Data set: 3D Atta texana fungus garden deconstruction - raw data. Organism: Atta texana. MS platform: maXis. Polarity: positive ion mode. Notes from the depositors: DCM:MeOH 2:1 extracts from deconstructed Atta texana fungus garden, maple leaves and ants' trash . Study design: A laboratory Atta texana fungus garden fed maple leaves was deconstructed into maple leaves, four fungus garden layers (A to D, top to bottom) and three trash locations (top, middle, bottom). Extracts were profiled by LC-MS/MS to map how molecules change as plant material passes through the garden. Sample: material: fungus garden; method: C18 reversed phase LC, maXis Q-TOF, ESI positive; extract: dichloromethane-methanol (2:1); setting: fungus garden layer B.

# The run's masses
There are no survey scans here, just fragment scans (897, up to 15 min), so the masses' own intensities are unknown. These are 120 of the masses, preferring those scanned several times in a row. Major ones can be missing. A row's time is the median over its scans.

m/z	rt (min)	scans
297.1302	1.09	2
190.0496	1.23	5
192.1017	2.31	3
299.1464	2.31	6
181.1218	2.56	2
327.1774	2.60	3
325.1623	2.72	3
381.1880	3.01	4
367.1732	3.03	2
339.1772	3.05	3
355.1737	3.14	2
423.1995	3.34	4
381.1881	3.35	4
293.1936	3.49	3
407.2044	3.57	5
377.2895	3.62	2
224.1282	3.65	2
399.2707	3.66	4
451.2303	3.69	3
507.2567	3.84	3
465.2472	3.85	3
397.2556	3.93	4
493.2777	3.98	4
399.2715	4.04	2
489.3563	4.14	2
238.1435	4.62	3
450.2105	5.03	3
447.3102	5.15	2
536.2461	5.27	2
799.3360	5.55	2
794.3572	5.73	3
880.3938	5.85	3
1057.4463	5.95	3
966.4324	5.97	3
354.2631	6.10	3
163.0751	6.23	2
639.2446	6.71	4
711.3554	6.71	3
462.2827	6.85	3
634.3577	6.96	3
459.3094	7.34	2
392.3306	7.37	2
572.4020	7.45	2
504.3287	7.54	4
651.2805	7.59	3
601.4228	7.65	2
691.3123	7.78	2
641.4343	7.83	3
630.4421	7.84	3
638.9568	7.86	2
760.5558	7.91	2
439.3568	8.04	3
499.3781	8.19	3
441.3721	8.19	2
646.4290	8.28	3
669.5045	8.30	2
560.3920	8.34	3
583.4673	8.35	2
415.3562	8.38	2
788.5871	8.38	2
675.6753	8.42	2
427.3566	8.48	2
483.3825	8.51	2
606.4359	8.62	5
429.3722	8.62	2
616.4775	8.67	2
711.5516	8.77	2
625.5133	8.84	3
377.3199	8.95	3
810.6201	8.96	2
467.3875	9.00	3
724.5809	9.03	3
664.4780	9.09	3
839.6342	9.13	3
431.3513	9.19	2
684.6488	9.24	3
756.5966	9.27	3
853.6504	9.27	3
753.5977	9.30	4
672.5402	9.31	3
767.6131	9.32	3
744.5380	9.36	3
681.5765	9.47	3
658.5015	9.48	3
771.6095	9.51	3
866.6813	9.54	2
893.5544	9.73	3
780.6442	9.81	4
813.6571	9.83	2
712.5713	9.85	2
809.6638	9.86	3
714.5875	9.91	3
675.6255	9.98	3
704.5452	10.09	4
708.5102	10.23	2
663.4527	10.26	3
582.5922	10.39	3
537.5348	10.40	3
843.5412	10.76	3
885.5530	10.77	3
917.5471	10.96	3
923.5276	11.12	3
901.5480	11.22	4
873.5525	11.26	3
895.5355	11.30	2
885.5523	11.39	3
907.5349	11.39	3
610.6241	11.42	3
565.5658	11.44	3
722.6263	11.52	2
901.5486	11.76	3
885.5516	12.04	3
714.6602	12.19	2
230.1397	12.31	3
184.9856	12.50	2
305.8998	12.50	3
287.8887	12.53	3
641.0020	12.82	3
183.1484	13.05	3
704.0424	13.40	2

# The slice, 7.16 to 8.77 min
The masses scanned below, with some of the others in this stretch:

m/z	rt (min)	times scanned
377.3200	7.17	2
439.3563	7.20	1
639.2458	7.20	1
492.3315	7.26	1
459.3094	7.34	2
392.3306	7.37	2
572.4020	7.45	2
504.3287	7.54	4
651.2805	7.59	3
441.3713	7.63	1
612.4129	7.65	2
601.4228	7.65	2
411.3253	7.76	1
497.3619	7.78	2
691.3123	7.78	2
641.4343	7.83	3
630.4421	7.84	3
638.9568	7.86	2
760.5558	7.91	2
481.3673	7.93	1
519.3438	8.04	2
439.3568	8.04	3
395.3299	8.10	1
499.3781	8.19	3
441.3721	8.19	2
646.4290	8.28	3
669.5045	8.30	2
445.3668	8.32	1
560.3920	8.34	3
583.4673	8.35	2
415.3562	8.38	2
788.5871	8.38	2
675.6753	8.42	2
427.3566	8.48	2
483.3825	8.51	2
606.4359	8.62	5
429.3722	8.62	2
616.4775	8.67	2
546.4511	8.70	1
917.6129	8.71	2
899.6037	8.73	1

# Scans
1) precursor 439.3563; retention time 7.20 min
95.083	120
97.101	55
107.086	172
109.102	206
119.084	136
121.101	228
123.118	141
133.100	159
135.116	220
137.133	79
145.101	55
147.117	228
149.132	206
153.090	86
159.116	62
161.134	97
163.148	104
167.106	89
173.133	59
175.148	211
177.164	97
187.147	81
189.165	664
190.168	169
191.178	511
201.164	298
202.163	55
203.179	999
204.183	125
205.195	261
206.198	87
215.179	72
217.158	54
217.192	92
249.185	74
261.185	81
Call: The ion is C30H47O2+. Class: Prenol lipids.
Peaks:
  261.185 = C17H25O2+
  249.185 = C16H25O2+
  217.158 = C15H21O+
  215.179 = C16H23+
  205.195 = C15H25+
  203.179 = C15H23+
  201.164 = C15H21+
  187.147 = C14H19+
  177.164 = C13H21+
  175.148 = C13H19+
  173.133 = C13H17+
  167.106 = C10H15O2+
  163.148 = C12H19+
  159.116 = C12H15+
  153.090 = C9H13O2+
  149.132 = C11H17+
  147.117 = C11H15+
  145.101 = C11H13+
  135.116 = C10H15+
  133.100 = C10H13+
  121.101 = C9H13+
  119.084 = C9H11+
  109.102 = C8H13+
  107.086 = C8H11+
  97.101 = C7H13+

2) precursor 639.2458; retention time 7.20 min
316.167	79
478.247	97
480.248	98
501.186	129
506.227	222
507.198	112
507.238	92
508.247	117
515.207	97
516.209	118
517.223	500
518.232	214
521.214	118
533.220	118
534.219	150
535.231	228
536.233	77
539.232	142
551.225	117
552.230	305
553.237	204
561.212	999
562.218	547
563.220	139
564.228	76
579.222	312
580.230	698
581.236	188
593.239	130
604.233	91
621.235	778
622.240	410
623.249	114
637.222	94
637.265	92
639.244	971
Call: C35H35N4O8+; most likely C35H34N4O8 as [M+H]+. No structure assigned. Class: Tetrapyrroles and derivatives.
Peaks:
  639.244 = C35H35N4O8+ (precursor)
  622.240 = C35H34N4O7+•
  621.235 = C35H33N4O7+ (H2O lost)
  593.239 = C34H33N4O6+ (CH2O2 lost)
  579.222 = C33H31N4O6+ (C2H4O2 lost)
  562.218 = C30H32N3O8+ (C5H3N lost)
  561.212 = C33H29N4O5+ (C2H6O3 lost)
  539.232 = C33H33NO6+•
  533.220 = C32H29N4O4+
  518.232 = C34H32NO4+
  508.247 = C33H34NO4+
  507.198 = C27H29N3O7+•
  501.186 = C28H27N3O6+•
  478.247 = C31H32N3O2+

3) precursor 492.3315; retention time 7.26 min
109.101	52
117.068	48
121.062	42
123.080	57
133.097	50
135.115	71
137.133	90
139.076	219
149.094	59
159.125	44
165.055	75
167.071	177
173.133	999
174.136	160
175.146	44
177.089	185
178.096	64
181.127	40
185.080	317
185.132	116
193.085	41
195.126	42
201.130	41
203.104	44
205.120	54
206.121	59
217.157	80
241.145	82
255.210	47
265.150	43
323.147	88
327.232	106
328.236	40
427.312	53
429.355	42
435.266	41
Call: The ion is C28H46NO6+.
Peaks:
  327.232 = C22H31O2+
  255.210 = C19H27+
  185.132 = C14H17+
  185.080 = C9H13O4+
  173.133 = C13H17+
  167.071 = C9H11O3+
  165.055 = C9H9O3+
  139.076 = C8H11O2+
  137.133 = C10H17+
  123.080 = C8H11O+
  109.101 = C8H13+
Structure candidates for C28H42O6 [M+NH4]+, most likely first:
  Ambruticin, CCC1OC(C(C)=CC(C)C=CC2C(C)C2C=CC2OC(CC(=O)O)CC(O)C2O)CC=C1C (7%)
  CCC(C)C=C(CO)CCCC(C=C(C)C=C(C)CC(C)c1oc(=O)c(C)c(O)c1C)C(=O)O (4%)
  C=C1C(=CC=C2CCCC3(C)C2CCC3C(C)CC2COC(=O)C(C)(O)C2O)CC(O)CC1O (3%)
  none of these (86%)

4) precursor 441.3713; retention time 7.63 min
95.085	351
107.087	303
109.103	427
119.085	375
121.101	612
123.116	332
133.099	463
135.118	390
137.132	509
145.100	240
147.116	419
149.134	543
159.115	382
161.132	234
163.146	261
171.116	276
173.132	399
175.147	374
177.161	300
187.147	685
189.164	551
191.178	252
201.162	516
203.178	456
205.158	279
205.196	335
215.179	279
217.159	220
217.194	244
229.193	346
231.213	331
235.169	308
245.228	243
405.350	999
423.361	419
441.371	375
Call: The ion is C30H49O2+. Class: Prenol lipids.
Peaks:
  441.371 = C30H49O2+ (precursor)
  423.361 = C30H47O+ (H2O lost)
  405.350 = C30H45+ (2 H2O lost)
  235.169 = C15H23O2+
  217.194 = C16H25+
  217.159 = C15H21O+
  215.179 = C16H23+
  205.196 = C15H25+
  205.158 = C14H21O+
  189.164 = C14H21+
  187.147 = C14H19+
  175.147 = C13H19+
  173.132 = C13H17+
  171.116 = C13H15+
  161.132 = C12H17+
  147.116 = C11H15+
  145.100 = C11H13+
  137.132 = C10H17+
  135.118 = C10H15+
  123.116 = C9H15+
  121.101 = C9H13+
  119.085 = C9H11+
  95.085 = C7H11+

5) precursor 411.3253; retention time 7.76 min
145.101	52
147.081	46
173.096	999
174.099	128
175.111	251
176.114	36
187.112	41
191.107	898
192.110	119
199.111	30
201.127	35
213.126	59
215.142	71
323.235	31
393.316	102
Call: C28H43O2+; most likely C28H42O2 as [M+H]+. No structure assigned. Class: Steroids and steroid derivatives.
Peaks:
  393.316 = C28H41O+ (H2O lost)
  215.142 = C15H19O+
  191.107 = C12H15O2+
  187.112 = C13H15O+
  175.111 = C12H15O+
  173.096 = C12H13O+
  147.081 = C10H11O+
  145.101 = C11H13+
Structure candidates, most likely first:
  C=C(CCC(C)C1CCC2C3=C(CCC21C)C1(C)CCC(O)CC1=CC3=O)C(C)C as [M+H]+ (in silico) (18%)
  Ergosterol peroxide, CC(C)C(C)C=CC(C)C1CCC2C1(C)CCC1C23C=CC2(CC(O)CCC12C)OO3 as [M+H-H2O]+ (13%)
  none of these (69%)

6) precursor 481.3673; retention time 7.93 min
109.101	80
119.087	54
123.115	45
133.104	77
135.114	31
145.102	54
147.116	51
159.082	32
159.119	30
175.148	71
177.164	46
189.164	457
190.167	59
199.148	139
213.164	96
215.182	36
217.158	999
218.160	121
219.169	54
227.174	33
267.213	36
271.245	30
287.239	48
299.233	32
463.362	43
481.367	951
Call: The ion is C32H49O3+.
Peaks:
  481.367 = C32H49O3+ (precursor)
  217.158 = C15H21O+
  213.164 = C16H21+
  199.148 = C15H19+
  189.164 = C14H21+
  177.164 = C13H21+
  175.148 = C13H19+
  147.116 = C11H15+
  145.102 = C11H13+
  109.101 = C8H13+

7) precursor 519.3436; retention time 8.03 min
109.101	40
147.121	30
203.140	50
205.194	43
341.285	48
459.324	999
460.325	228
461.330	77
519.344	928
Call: The ion is C32H48NaO4+. Another ion of the same compound would help confirm this.
Peaks:
  519.344 = C32H48NaO4+ (precursor)
  459.324 = C30H44NaO2+ (C2H4O2 lost)
  341.285 = C24H37O+
  205.194 = C15H25+
  203.140 = C12H20NaO+
  109.101 = C8H13+

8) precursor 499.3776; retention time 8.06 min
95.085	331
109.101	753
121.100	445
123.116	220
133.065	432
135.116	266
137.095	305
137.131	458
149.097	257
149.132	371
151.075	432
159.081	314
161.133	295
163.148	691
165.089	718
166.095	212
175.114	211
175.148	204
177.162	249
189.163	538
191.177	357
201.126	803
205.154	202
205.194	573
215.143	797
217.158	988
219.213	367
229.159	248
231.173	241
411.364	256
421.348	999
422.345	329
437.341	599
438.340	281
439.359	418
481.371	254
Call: The ion is C32H51O4+.
Peaks:
  439.359 = C30H47O2+ (C2H4O2 lost)
  437.341 = C30H45O2+ (C2H6O2 lost)
  421.348 = C30H45O+ (C2H6O3 lost)
  229.159 = C16H21O+
  217.158 = C15H21O+
  215.143 = C15H19O+
  189.163 = C14H21+
  175.148 = C13H19+
  163.148 = C12H19+
  161.133 = C12H17+
  159.081 = C11H11O+
  151.075 = C9H11O2+
  149.132 = C11H17+
  137.095 = C9H13O+
  135.116 = C10H15+
  133.065 = C9H9O+
  109.101 = C8H13+
  95.085 = C7H11+

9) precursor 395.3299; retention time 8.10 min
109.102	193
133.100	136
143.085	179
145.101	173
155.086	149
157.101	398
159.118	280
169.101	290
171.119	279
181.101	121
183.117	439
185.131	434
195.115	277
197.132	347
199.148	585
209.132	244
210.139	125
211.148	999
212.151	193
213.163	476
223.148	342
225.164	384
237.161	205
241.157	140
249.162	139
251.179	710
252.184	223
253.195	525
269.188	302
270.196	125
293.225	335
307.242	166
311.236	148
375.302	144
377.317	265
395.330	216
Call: The ion is C28H43O+. Class: Steroids and steroid derivatives.
Peaks:
  395.330 = C28H43O+ (precursor)
  311.236 = C22H31O+ (C6H12 lost)
  307.242 = C23H31+ (C5H12O lost)
  293.225 = C22H29+
  253.195 = C19H25+
  251.179 = C19H23+
  225.164 = C17H21+
  223.148 = C17H19+
  213.163 = C16H21+
  211.148 = C16H19+
  209.132 = C16H17+
  199.148 = C15H19+
  197.132 = C15H17+
  183.117 = C14H15+
  181.101 = C14H13+
  169.101 = C13H13+
  159.118 = C12H15+
  157.101 = C12H13+
  155.086 = C12H11+
  145.101 = C11H13+
  143.085 = C11H11+
  133.100 = C10H13+

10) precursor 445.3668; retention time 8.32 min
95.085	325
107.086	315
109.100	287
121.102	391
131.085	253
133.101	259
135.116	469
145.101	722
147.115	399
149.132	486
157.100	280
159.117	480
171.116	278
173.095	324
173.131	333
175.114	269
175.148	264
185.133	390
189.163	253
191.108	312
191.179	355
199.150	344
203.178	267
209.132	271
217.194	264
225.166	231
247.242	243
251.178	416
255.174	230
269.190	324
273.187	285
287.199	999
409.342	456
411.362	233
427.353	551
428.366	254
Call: The ion is C29H49O3+.
Peaks:
  428.366 = C29H48O2+•
  287.199 = C19H27O2+
  247.242 = C18H31+
  217.194 = C16H25+
  209.132 = C16H17+
  191.179 = C14H23+
  189.163 = C14H21+
  185.133 = C14H17+
  175.148 = C13H19+
  159.117 = C12H15+
  157.100 = C12H13+
  149.132 = C11H17+
  145.101 = C11H13+
  135.116 = C10H15+
  133.101 = C10H13+
  131.085 = C10H11+
  109.100 = C8H13+
  107.086 = C8H11+
  95.085 = C7H11+

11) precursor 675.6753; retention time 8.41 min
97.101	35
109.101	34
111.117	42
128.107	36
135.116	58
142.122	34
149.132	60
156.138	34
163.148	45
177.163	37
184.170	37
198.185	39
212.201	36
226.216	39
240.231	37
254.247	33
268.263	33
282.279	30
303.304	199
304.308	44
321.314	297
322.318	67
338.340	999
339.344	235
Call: The ion is C44H87N2O2+. Class: Fatty Acyls.
Peaks:
  338.340 = C22H44NO+
  321.314 = C22H41O+
  303.304 = C22H39+
  163.148 = C12H19+
  149.132 = C11H17+
  135.116 = C10H15+
  111.117 = C8H15+

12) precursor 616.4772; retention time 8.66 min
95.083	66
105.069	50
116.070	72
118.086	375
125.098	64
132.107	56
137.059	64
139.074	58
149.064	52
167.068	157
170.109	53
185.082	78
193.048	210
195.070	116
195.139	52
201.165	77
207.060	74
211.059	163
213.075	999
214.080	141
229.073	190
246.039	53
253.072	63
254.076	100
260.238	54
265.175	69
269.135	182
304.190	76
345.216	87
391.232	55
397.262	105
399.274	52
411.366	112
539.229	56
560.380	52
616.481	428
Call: Reads as siloxane background ion. This scan alone may not settle the call.

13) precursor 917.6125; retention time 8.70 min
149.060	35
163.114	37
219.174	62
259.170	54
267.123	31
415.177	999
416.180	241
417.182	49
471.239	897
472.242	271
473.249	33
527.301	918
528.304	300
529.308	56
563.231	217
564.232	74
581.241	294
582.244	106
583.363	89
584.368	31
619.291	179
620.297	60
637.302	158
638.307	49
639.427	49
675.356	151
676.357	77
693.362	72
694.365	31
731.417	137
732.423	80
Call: [M+H]+ of C56H84O10, probably CC(C)(C)c1cc(CCC(=O)OCC(CO)(COC(=O)CCc2cc(C(C)(C)C)c(O)c(C(C)(C)C)c2)COC(=O)CCc2cc(C(C)(C)C)c(O)c(C(C)(C)C)c2)cc(C(C)(C)C)c1O.
Peaks:
  731.417 = C44H59O9+
  693.362 = C40H53O10+
  639.427 = C39H59O7+
  637.302 = C36H45O10+
  619.291 = C36H43O9+
  583.363 = C35H51O7+
  527.301 = C31H43O7+
  471.239 = C27H35O7+
  415.177 = C23H27O7+
  259.170 = C17H23O2+
  219.174 = C15H23O+ (*Cc1cc(C(C)(C)C)c(O)c(C(C)(C)C)c1)
Structure candidates for C56H84O10 [M+H]+, most likely first:
  CC(C)(C)c1cc(CCC(=O)OCC(CO)(COC(=O)CCc2cc(C(C)(C)C)c(O)c(C(C)(C)C)c2)COC(=O)CCc2cc(C(C)(C)C)c(O)c(C(C)(C)C)c2)cc(C(C)(C)C)c1O (71%)
  none of these (29%)

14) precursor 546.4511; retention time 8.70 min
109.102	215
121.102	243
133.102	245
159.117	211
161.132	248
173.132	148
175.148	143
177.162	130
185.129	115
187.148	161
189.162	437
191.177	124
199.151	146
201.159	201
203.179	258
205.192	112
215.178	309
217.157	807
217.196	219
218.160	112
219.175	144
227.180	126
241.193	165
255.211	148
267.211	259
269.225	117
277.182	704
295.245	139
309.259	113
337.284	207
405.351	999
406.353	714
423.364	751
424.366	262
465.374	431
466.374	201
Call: The ion is C34H60NO4+.

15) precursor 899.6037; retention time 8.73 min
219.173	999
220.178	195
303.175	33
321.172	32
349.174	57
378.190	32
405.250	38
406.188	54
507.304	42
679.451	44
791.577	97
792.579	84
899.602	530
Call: Best ion formula, uncertain: C56H83O9+. Another ion of the same compound would help confirm this.
Peaks:
  899.602 = C56H83O9+ (precursor)
  219.173 = C15H23O+

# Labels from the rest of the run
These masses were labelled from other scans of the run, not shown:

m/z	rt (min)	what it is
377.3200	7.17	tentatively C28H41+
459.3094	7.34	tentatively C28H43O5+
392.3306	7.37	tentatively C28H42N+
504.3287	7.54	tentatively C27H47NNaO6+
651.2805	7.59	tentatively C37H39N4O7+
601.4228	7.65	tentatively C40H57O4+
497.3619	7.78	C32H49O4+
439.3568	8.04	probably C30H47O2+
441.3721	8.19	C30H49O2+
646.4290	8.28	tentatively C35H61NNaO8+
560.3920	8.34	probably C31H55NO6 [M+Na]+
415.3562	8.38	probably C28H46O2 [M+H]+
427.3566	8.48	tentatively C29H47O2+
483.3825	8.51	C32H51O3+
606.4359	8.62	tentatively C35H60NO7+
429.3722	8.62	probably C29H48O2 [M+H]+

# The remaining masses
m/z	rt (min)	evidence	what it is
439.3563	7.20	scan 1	C30H47O2+
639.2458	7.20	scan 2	probably C35H34N4O8 [M+H]+
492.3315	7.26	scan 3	C28H46NO6+
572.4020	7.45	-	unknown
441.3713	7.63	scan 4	C30H49O2+
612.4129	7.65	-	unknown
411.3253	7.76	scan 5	probably C28H42O2 [M+H]+
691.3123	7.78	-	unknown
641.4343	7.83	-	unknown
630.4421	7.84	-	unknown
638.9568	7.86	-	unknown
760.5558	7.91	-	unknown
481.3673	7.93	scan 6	C32H49O3+
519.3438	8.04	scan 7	probably C32H48NaO4+
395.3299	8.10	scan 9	C28H43O+
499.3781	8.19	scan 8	C32H51O4+
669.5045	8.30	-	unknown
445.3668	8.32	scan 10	C29H49O3+
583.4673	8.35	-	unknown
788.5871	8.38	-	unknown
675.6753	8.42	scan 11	C44H87N2O2+
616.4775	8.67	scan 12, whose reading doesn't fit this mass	unknown
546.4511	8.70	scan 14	probably C34H60NO4+
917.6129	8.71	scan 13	likely CC(C)(C)c1cc(CCC(=O)OCC(CO)(COC(=O)CCc2cc(C(C)(C)C)c(O)c(C(C)(C)C)c2)COC(=O)CCc2cc(C(C)(C)C)c(O)c(C(C)(C)C)c2)cc(C(C)(C)C)c1O, C56H84O10 [M+H]+, usually a lab contaminant
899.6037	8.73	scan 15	tentatively C56H83O9+